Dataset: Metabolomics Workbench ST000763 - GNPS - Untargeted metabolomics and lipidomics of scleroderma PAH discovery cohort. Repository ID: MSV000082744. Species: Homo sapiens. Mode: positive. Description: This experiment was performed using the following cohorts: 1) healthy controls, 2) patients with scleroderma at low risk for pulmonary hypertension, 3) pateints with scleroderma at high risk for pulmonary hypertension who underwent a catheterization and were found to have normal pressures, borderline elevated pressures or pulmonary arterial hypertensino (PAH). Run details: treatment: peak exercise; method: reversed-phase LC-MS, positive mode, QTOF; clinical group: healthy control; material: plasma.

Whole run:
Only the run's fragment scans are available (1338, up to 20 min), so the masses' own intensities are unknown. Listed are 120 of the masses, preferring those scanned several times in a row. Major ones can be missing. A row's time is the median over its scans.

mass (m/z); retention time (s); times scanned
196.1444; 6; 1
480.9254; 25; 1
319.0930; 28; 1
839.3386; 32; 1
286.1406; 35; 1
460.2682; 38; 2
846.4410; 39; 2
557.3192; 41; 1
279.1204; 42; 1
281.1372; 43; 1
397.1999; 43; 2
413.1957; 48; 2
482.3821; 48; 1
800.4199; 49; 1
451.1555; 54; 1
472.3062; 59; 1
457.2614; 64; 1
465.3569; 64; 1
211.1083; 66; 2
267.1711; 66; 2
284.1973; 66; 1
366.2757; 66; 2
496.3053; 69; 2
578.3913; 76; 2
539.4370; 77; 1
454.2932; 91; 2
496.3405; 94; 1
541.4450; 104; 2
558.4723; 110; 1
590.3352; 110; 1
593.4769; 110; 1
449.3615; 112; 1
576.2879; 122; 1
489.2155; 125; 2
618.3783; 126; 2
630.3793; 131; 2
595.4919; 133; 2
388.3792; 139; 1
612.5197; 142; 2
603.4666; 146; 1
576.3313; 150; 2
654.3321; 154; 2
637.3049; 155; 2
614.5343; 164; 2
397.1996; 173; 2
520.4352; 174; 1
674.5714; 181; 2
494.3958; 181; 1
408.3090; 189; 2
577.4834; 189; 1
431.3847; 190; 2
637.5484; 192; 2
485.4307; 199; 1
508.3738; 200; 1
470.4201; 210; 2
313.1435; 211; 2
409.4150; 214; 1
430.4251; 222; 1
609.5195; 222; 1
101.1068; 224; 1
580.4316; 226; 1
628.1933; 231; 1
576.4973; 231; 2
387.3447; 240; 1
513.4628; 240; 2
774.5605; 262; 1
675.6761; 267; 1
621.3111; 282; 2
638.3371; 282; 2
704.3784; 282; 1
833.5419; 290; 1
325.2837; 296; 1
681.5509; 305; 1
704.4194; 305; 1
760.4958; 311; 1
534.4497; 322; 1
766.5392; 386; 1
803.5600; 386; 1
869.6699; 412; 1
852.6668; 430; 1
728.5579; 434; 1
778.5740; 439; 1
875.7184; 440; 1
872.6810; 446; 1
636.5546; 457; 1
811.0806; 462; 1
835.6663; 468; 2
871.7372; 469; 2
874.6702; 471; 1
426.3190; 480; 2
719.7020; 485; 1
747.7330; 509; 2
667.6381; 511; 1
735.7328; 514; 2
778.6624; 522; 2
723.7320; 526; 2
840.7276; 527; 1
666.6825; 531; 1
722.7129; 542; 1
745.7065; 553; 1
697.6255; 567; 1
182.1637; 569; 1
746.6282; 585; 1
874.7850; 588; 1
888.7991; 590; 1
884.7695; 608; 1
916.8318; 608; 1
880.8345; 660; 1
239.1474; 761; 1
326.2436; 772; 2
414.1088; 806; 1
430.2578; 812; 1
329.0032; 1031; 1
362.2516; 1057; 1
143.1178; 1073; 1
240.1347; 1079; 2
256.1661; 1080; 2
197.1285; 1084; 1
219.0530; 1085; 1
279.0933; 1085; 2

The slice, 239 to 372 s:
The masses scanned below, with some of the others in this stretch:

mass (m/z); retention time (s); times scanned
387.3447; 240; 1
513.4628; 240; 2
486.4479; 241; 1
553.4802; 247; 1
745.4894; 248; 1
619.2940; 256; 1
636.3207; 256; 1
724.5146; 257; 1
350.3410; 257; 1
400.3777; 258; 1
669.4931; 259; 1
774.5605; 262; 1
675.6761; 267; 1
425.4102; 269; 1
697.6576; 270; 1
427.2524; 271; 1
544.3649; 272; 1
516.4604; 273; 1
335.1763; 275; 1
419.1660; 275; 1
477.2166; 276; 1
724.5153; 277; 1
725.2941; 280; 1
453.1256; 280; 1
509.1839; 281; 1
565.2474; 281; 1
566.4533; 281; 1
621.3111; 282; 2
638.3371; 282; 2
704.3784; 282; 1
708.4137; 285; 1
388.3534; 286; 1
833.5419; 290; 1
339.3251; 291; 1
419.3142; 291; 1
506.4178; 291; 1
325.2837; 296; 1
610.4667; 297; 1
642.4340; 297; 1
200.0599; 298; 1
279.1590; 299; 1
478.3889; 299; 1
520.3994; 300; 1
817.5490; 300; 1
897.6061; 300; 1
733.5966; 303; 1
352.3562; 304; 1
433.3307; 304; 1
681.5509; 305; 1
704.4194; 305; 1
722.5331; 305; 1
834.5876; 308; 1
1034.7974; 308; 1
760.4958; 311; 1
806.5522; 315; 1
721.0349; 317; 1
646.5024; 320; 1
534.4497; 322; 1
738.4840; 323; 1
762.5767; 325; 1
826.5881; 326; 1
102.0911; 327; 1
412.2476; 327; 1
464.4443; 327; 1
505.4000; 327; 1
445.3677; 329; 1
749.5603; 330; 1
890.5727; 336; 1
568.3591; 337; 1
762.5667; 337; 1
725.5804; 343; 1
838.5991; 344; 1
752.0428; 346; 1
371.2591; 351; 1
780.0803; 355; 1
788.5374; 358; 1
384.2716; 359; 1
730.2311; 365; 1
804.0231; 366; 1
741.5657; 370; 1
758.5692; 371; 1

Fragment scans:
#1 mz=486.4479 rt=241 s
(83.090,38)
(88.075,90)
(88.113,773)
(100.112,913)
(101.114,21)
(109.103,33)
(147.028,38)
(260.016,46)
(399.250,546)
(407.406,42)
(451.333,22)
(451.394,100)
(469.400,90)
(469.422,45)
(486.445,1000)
Fragments with one fitting formula: 100.112 C6H14N+, 88.113 C5H14N+. No confident formula. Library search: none.

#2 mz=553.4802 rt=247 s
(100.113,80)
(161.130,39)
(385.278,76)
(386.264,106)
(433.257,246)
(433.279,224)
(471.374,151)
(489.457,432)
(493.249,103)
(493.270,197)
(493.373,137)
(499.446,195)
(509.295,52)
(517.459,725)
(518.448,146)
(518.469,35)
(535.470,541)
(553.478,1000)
Losses from the precursor: H2O to 535.470, 2 H2O to 517.459. No confident formula. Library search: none.

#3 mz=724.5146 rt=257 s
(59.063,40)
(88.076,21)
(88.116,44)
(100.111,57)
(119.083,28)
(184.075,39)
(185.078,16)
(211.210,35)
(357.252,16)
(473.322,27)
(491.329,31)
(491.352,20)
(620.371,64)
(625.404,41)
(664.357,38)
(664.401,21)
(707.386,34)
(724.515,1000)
Fragments with one fitting formula: 100.111 C6H14N+, 88.076 C4H10NO+. No confident formula. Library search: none.

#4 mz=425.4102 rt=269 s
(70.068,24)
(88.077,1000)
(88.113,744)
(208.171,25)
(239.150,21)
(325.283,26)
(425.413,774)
Ranked ion formulas (unconfirmed): C26H53N2O2+ 0.79. If right, neutral C26H52N2O2, [M+H]+. Assuming C26H53N2O2+: assigned ions: 88.113 C5H14N+, 88.077 C4H10NO+. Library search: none.

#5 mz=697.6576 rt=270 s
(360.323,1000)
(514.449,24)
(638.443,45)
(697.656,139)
Best ion formula, uncertain: C44H86N2NaO2+.
Annotated peaks:
m/z 360.323 C22H43NNaO+
m/z 697.656 precursor

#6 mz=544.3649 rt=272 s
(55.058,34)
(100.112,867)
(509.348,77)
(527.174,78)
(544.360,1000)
Fragments with one fitting formula: 100.112 C6H14N+. Ranked ion formulas (unconfirmed): C32H50NO6+ 0.11. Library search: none.

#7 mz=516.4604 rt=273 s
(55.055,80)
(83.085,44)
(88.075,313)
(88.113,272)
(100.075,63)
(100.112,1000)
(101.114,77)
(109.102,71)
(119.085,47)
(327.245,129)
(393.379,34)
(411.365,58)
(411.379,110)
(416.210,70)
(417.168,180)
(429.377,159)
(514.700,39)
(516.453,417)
Fragments with one fitting formula: 109.102 C8H13+, 100.112 C6H14N+, 88.113 C5H14N+, 88.075 C4H10NO+, 55.055 C4H7+. Ranked ion formulas (unconfirmed): C30H62NO5+ 0.50. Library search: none.

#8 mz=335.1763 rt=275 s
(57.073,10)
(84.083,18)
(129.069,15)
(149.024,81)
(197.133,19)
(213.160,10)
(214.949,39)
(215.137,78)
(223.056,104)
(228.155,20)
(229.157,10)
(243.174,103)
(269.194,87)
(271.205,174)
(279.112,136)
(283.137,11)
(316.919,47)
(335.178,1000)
Best ion formula, uncertain: C19H28O3P+. May be an in-source fragment.

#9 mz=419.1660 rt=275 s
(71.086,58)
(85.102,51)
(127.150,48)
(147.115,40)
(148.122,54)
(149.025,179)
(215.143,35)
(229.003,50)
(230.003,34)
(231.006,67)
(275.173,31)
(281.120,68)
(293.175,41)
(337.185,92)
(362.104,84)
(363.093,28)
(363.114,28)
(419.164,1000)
Fragments with one fitting formula: 85.102 C6H13+, 71.086 C5H11+. No confident formula. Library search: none.

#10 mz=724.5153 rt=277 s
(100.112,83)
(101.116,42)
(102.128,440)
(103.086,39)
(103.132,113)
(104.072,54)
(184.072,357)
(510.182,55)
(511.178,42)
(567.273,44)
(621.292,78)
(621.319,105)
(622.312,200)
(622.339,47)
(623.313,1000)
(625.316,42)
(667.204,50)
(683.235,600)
Fragments with one fitting formula: 104.072 C4H10NO2+, 102.128 C6H16N+, 100.112 C6H14N+. No confident formula. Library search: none.

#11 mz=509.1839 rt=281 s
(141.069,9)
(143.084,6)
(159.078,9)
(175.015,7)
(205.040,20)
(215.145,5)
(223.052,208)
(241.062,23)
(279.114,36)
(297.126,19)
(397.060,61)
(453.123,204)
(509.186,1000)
Likely metal adduct ion.

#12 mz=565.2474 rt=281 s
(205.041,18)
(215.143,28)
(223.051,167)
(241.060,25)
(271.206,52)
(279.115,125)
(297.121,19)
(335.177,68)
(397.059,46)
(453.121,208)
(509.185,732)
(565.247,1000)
Best ion formula, uncertain: C29H43O7P2+.
Annotated peaks:
m/z 271.206 C19H27O+
m/z 279.115 C15H20O3P+
m/z 397.059 C17H19O7P2+
m/z 453.121 C21H27O7P2+
m/z 509.185 C25H35O7P2+
m/z 565.247 precursor

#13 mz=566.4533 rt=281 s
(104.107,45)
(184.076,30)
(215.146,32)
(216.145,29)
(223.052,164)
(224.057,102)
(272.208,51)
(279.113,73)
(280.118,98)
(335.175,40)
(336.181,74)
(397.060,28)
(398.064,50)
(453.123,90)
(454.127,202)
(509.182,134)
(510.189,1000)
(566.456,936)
Best ion formula, uncertain: C30H65NO6P+.

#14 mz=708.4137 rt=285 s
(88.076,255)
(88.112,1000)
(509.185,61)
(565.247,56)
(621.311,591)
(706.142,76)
Fragments with one fitting formula: 88.112 C5H14N+, 88.076 C4H10NO+. No confident formula. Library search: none.

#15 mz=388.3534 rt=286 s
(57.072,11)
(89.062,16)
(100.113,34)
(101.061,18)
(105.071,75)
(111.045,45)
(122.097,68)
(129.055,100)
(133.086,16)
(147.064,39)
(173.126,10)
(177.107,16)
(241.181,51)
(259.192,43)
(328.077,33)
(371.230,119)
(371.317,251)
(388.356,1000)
Fragments with one fitting formula: 129.055 C6H9O3+, 122.097 C8H12N+, 111.045 C6H7O2+, 105.071 C8H9+, 100.113 C6H14N+. No confident formula. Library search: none.

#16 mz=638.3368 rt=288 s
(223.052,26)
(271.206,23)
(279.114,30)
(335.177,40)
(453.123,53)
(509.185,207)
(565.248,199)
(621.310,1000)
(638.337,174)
Best ion formula, uncertain: C33H54NO7P2+.
Chance of each structure for C33H50O7P2 [M+NH4]+:
CC(C)(C)c1ccc(OP2OCC3(CO2)COP(=O)(Oc2ccc(C(C)(C)C)cc2C(C)(C)C)OC3)c(C(C)(C)C)c1 0.39
something else 0.61
Annotated peaks:
m/z 453.123 C21H27O7P2+
m/z 509.185 C25H35O7P2+
m/z 565.248 C29H43O7P2+
m/z 621.310 C33H51O7P2+
m/z 638.337 precursor

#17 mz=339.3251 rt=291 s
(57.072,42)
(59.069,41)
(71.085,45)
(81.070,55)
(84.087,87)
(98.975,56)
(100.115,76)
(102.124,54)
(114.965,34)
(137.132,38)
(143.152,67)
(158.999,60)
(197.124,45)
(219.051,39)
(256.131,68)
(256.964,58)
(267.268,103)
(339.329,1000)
Fragments with one fitting formula: 137.132 C10H17+, 81.070 C6H9+, 71.085 C5H11+. No confident formula. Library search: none.

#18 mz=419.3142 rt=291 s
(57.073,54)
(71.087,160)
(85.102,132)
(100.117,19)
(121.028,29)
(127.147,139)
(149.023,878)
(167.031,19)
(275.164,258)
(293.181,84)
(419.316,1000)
Best ion formula, uncertain: C26H43O4+. This ion alone may not settle the call.
Annotated peaks:
m/z 149.023 C8H5O3+
m/z 275.164 C17H23O3+
m/z 419.316 precursor

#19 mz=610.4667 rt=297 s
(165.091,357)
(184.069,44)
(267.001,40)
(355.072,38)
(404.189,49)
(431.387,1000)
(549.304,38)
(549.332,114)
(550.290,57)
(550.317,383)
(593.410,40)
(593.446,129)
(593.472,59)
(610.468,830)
C35H64NO7+; most likely C35H60O7 as [M+NH4]+. No structure assigned. A better scan would help confirm this.
Chance of each structure for C35H60O7 [M+NH4]+:
Cc1c(C)c2c(c(C)c1OC1OC(CO)C(O)C(O)C1O)CCC(C)(CCCC(C)CCCC(C)CCCC(C)C)O2 0.33
Cc1c(C)c2c(c(C)c1OC1OC(C(O)CO)C(O)C1O)CCC(C)(CCCC(C)CCCC(C)CCCC(C)C)O2 0.03
something else 0.64
Annotated peaks:
m/z 165.091 C10H13O2+
m/z 431.387 C29H51O2+
m/z 610.468 precursor

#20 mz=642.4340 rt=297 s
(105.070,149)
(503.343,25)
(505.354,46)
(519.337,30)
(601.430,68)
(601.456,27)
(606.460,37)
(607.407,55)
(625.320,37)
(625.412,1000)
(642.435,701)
Best ion formula, uncertain: C38H60NO7+.
Chance of each structure for C38H56O7 [M+NH4]+:
CCCCCCCCCCCCCCCC(=O)OCC(O)C1OC(c2ccc(C)cc2)OC2COC(c3ccc(C)cc3)OC21 (in silico) 0.10
something else 0.90
Annotated peaks:
m/z 105.070 C8H9+
m/z 505.354 C30H49O6+
m/z 625.412 C38H57O7+
m/z 642.435 precursor

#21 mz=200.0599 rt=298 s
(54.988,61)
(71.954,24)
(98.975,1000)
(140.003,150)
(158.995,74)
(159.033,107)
Probably not a sample metabolite as such: calcium adduct ion, CaC7H14NO3+.

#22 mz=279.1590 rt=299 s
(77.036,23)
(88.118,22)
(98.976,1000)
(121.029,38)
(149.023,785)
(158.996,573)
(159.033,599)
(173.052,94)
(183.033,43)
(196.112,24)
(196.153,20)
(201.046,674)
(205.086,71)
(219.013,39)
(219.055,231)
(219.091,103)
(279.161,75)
Probably not a sample metabolite as such: calcium adduct ion, CaC10H27N2O4+.

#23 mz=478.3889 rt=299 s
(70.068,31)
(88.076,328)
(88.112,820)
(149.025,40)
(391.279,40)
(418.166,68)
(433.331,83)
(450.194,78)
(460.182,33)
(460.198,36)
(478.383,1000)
Losses from the precursor: C2H7N to 433.331. Ranked ion formulas (unconfirmed): C29H52NO4+ 0.67. Assuming C29H52NO4+: fragments: 433.331 C27H45O4+, 88.112 C5H14N+, 88.076 C4H10NO+. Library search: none.

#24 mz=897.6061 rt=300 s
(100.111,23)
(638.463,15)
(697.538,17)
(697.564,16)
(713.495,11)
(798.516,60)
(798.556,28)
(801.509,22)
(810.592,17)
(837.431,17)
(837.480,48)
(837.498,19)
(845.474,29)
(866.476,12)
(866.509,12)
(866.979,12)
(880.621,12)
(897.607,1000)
Fragments with one fitting formula: 100.111 C6H14N+. No confident formula. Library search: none.

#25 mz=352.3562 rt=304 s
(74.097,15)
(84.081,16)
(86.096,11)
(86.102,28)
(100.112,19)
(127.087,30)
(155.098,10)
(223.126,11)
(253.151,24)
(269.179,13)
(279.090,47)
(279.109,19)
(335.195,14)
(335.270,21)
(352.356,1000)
Fragments with one fitting formula: 127.087 C6H11N2O+, 100.112 C6H14N+, 86.096 C5H12N+, 84.081 C5H10N+, 74.097 C4H12N+. No confident formula. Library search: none.

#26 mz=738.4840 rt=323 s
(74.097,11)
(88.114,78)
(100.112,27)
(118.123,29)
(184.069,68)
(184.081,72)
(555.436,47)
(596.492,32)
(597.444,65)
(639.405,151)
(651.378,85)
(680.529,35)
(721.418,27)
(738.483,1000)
Fragments with one fitting formula: 118.123 C6H16NO+, 100.112 C6H14N+, 74.097 C4H12N+. No confident formula. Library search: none.

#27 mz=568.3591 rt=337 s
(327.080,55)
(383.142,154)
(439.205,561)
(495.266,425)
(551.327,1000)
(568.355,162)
C34H51NO4P+; most likely C34H47O4P as [M+NH4]+. No structure assigned.
Chance of each structure for C34H47O4P [M+NH4]+:
bis(2,4-ditert-butylphenyl) phenyl phosphate, CC(C)(C)c1ccc(OP(=O)(Oc2ccccc2)Oc2ccc(C(C)(C)C)cc2C(C)(C)C)c(C(C)(C)C)c1 0.22
CC(C)(C)c1ccc(OP(=O)(Oc2ccc(C(C)(C)C)cc2)Oc2ccc(C(C)(C)C)cc2C(C)(C)C)cc1 (in silico) 0.12
something else 0.66
Annotated peaks:
m/z 327.080 C18H16O4P+
m/z 383.142 C22H24O4P+
m/z 439.205 C26H32O4P+
m/z 495.266 C30H40O4P+
m/z 551.327 C34H48O4P+
m/z 568.355 precursor

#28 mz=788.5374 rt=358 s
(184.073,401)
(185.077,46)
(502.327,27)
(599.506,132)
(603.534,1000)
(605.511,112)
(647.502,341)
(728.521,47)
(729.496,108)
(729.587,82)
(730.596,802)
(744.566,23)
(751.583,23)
Tentatively the lipid PS 36:2 (C42H78NO10P, [M+H]+). A better scan would help confirm this.
Annotated peaks:
m/z 184.073 C5H15NO4P+
m/z 599.506 C39H67O4+
m/z 603.534 C39H71O4+
m/z 605.511 C38H69O5+
m/z 647.502 C36H72O7P+
m/z 728.521 C40H75NO8P+
m/z 729.496 C39H72NO9P+•

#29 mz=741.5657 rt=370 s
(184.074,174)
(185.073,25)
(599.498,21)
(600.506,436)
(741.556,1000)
Best ion formula, uncertain: C42H79NO7P+. What was isolated is the M+1 isotope of that ion.

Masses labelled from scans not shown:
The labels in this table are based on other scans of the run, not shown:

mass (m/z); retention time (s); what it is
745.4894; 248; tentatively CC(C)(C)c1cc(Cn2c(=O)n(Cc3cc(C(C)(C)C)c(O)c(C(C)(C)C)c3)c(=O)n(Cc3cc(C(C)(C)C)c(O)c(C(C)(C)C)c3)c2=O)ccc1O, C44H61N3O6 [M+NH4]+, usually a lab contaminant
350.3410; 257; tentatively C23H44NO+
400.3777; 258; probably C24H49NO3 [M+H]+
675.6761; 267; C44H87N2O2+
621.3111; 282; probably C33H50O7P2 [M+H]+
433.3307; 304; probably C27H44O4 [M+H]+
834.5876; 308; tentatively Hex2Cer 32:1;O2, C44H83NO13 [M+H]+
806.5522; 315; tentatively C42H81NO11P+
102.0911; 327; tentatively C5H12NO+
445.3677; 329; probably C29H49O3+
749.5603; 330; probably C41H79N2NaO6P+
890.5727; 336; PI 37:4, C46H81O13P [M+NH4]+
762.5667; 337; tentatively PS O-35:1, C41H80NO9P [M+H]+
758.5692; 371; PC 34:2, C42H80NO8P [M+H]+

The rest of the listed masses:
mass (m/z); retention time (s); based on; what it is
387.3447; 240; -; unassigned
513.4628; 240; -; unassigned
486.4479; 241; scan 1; unassigned
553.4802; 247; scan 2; unassigned
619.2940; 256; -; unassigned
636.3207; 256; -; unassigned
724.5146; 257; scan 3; unassigned
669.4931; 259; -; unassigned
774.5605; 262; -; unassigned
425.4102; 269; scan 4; unassigned
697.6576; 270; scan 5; tentatively C44H86N2NaO2+
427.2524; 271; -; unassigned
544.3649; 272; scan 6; unassigned
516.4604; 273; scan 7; unassigned
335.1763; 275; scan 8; tentatively C19H28O3P+
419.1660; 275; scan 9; unassigned
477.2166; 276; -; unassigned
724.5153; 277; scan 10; unassigned
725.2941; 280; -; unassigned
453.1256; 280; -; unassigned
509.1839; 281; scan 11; probably a metal adduct ion
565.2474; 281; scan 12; tentatively C29H43O7P2+
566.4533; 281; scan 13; tentatively C30H65NO6P+
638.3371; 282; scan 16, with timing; probably [M+NH4]+ of the molecule that gives 621.3111 (C33H50O7P2)
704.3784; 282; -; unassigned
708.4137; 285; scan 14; unassigned
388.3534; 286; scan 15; unassigned
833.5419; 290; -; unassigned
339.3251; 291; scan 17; unassigned
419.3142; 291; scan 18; tentatively C26H43O4+
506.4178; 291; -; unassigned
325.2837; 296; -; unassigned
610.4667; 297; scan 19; probably C35H60O7 [M+NH4]+
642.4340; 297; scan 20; tentatively C38H60NO7+
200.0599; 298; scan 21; probably a calcium adduct ion
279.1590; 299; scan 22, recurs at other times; probably a calcium adduct ion (perhaps background, or a peak's tail)
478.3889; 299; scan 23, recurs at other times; unassigned (perhaps background, or a peak's tail)
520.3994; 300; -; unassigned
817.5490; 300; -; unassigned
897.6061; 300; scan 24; unassigned
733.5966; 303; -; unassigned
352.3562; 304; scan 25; unassigned
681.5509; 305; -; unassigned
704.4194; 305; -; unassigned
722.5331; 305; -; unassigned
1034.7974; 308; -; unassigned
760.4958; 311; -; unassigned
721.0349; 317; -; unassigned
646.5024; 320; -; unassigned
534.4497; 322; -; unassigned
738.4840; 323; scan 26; unassigned
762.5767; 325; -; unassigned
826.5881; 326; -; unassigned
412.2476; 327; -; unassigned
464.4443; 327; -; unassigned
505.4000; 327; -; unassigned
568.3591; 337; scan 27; probably C34H47O4P [M+NH4]+
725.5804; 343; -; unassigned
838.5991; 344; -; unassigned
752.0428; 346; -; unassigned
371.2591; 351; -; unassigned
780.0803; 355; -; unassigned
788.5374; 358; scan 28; tentatively PS 36:2, C42H78NO10P [M+H]+
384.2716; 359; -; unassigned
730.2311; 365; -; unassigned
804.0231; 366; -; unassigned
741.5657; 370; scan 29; perhaps an isotope peak of C42H79NO7P+

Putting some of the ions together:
- At 282 s, 2 masses probably come from one molecule, C33H50O7P2: 621.3111 [M+H]+ and 638.3371 [M+NH4]+.